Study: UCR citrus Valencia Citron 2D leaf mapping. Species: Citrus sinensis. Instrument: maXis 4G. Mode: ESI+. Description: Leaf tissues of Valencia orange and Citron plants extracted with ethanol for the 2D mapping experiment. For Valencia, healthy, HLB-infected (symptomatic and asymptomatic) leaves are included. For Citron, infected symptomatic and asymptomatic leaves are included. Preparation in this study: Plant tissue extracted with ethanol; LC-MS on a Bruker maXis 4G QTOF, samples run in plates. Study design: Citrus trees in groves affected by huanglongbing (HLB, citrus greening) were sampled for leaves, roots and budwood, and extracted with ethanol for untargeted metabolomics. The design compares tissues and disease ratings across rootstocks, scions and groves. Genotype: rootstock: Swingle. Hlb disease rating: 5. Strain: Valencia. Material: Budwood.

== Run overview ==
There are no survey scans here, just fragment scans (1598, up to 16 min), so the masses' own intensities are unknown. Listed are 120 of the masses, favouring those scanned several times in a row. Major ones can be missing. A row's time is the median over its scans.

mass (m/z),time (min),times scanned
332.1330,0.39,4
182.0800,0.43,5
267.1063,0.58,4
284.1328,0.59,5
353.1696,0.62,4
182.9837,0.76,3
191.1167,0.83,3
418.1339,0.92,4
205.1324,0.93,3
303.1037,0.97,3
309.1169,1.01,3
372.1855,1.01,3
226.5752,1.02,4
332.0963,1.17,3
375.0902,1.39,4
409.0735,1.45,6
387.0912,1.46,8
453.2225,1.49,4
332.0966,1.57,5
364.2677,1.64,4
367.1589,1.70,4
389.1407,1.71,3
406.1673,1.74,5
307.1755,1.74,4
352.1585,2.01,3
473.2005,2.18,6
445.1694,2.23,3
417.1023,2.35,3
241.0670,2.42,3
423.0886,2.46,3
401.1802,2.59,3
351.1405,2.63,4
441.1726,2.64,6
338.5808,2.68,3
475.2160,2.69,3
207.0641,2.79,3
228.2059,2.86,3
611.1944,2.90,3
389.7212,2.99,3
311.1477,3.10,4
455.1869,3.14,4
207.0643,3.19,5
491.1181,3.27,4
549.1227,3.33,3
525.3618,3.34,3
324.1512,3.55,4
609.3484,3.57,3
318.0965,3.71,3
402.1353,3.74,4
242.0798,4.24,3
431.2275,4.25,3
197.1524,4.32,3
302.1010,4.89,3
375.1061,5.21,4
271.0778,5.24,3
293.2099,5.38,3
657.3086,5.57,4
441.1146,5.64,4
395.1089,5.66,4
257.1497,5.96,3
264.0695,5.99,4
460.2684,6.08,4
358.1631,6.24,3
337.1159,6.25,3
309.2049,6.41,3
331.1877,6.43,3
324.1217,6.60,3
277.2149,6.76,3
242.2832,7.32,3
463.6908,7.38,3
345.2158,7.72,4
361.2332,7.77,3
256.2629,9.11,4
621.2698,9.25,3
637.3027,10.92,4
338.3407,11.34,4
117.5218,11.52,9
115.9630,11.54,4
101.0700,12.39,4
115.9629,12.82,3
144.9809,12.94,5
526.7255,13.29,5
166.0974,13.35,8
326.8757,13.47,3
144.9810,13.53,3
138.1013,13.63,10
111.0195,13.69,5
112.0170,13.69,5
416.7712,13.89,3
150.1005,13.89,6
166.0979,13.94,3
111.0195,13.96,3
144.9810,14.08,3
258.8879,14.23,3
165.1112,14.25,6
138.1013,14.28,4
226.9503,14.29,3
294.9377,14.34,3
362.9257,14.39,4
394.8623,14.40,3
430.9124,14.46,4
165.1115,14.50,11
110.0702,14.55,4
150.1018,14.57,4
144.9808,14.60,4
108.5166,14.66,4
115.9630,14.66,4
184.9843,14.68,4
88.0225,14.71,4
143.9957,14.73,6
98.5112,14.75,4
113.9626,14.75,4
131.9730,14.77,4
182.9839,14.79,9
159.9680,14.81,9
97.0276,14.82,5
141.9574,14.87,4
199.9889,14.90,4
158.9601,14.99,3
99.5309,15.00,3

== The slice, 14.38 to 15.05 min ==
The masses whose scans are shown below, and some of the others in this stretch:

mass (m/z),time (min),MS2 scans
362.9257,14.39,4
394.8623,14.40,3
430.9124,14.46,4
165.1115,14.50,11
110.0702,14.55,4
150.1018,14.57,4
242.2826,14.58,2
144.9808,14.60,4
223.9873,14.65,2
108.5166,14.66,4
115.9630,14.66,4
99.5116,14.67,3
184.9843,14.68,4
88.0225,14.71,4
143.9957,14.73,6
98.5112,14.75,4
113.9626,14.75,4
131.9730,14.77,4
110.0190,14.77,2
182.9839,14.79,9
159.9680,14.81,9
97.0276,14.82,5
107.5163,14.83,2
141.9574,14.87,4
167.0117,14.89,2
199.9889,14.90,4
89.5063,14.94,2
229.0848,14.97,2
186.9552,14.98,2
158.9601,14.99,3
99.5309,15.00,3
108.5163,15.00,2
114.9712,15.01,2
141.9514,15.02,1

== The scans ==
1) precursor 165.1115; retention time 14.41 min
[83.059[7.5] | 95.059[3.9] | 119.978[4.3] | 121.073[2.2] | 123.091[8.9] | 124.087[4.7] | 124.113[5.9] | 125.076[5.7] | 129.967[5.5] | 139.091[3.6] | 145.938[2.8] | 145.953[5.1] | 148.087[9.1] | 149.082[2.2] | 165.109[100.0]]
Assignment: The ion at 83.059 would be the monomer if this is a proton-bound dimer. Candidate ion formulas, none certain: C8H13N4+ 0.83. Under C8H13N4+: assigned ions: 149.082 C7H9N4+, 148.087 C8H10N3+, 124.087 C6H10N3+, 123.091 C7H11N2+, 95.059 C5H7N2+, 83.059 C4H7N2+. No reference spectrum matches.

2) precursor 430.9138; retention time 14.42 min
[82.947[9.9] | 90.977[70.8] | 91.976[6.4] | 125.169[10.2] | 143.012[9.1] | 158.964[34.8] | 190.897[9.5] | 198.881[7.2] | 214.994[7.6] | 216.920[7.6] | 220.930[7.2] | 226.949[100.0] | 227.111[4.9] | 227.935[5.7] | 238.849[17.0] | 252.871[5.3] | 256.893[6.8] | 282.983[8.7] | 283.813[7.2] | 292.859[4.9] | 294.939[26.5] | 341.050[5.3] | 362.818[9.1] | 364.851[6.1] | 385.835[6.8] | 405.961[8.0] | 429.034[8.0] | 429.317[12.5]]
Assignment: Reads as salt cluster ion. This scan alone may not settle the call.

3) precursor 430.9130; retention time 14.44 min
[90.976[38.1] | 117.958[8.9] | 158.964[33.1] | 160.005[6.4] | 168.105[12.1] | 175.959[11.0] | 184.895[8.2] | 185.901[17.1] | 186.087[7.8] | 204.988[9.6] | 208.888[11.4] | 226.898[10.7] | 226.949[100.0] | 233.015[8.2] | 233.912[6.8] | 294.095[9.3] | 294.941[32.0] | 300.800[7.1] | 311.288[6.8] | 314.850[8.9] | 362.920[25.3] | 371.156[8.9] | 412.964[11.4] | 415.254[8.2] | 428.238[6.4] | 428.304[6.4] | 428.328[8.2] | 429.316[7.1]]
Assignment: Reads as salt cluster ion. This scan alone may not settle the call.

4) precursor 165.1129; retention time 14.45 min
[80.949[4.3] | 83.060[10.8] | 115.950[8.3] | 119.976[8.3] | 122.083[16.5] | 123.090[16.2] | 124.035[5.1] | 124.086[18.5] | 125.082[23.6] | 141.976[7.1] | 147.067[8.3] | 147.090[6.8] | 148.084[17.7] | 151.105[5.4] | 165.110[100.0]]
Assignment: By mass alone: 83.060 C4H7N2+. Formula: undetermined. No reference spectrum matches.

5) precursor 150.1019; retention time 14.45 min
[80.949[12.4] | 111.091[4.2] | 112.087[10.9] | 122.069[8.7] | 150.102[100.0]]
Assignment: Ion C8H12N3+, likely [M+H]+ of C8H11N3; structure open.
Fragment ions: 111.091 C6H11N2+ loss of C2HN | 112.087 C5H10N3+ loss of C3H2 | 122.069 C6H8N3+ loss of C2H4 | 150.102 precursor

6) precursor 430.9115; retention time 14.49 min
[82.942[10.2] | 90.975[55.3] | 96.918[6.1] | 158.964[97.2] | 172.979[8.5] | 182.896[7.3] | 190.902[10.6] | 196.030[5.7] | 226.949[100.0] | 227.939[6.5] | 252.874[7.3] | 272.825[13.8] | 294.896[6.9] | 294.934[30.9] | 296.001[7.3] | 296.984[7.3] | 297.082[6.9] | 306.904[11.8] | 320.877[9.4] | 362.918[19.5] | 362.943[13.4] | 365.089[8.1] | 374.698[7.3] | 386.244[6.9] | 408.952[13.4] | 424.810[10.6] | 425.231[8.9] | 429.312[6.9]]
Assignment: Reads as salt cluster ion.

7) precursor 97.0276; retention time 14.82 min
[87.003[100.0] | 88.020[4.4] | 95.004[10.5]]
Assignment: Ion formula probably C5H5O2+. This scan alone may not settle the call. Much of the strong signal is not assigned to this ion.

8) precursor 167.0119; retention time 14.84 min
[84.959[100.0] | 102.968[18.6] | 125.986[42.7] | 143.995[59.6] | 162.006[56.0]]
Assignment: Reads as inorganic or metal-containing ion.

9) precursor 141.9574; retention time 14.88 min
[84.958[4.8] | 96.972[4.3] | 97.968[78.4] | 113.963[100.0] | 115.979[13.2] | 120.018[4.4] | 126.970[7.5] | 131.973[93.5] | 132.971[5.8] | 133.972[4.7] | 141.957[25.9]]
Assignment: Reads as inorganic or metal-containing ion.

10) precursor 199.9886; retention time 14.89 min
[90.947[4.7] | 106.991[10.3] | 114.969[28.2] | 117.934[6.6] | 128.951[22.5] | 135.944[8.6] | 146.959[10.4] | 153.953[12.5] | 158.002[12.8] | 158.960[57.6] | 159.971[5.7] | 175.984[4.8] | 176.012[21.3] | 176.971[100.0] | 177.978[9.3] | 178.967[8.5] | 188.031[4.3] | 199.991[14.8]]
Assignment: Reads as inorganic or metal-containing ion.

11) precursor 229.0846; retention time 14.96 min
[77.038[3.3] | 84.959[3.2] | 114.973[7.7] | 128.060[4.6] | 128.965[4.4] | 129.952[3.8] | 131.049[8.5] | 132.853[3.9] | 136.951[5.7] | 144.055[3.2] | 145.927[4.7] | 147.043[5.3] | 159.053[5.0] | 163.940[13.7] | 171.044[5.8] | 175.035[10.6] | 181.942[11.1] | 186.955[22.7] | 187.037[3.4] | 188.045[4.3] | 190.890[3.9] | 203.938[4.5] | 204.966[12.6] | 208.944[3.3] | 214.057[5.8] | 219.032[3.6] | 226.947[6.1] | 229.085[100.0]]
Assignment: Ion formula probably C14H13O3+.

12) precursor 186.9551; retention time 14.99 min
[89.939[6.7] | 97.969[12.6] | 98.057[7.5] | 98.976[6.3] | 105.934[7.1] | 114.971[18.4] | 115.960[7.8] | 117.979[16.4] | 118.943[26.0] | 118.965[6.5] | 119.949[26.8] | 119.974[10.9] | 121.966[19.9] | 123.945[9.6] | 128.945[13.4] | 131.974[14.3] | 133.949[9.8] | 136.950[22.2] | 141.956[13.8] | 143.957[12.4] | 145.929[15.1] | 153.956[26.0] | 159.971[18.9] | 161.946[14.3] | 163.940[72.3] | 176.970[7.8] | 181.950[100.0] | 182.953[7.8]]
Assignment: Reads as inorganic or metal-containing ion.

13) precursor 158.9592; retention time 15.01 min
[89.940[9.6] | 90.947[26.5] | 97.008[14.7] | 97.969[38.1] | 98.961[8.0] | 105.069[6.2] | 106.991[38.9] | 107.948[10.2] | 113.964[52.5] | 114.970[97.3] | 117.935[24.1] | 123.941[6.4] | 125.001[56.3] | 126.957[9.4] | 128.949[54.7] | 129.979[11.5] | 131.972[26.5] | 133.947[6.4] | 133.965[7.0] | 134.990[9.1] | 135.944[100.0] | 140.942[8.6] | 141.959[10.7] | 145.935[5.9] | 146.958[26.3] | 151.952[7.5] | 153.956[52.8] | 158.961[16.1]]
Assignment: Reads as inorganic or metal-containing ion.

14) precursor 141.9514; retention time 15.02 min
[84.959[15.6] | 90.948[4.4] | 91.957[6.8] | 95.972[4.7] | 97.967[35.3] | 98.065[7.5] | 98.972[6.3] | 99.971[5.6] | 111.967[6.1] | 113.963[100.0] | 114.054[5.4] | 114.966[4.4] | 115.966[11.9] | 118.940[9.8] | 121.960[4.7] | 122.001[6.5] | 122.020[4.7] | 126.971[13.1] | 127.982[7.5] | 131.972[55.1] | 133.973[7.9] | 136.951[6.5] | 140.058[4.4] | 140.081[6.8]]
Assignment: Reads as inorganic or metal-containing ion.

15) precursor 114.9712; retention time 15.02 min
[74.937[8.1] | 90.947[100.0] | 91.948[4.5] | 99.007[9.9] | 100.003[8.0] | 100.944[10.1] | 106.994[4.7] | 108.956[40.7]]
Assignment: Reads as inorganic or metal-containing ion.

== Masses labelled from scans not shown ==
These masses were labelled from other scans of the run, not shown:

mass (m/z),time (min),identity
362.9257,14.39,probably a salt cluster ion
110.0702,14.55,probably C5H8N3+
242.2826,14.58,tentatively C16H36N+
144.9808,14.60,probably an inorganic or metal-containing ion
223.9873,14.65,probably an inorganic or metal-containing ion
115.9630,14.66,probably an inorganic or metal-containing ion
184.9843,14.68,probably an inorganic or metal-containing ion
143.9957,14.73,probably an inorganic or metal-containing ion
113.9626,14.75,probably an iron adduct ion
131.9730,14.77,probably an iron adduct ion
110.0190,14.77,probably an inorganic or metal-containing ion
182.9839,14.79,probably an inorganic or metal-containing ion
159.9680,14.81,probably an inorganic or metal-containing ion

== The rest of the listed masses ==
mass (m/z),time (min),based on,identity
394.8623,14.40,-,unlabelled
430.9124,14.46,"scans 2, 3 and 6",probably a salt cluster ion
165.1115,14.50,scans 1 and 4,unlabelled
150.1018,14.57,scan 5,probably C8H11N3 [M+H]+
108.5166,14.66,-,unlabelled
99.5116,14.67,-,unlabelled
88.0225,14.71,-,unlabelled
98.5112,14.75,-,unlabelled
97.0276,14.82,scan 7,tentatively C5H5O2+ (the spectrum may be mixed)
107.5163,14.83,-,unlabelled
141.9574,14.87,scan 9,probably an inorganic or metal-containing ion
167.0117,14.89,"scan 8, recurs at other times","probably an inorganic or metal-containing ion (perhaps background, or a peak's tail)"
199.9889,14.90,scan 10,probably an inorganic or metal-containing ion
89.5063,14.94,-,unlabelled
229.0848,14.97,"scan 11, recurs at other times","tentatively C14H13O3+ (perhaps background, or a peak's tail)"
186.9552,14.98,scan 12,probably an inorganic or metal-containing ion
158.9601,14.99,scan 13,probably an inorganic or metal-containing ion
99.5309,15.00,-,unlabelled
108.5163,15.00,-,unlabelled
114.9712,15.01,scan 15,probably an inorganic or metal-containing ion
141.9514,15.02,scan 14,probably an inorganic or metal-containing ion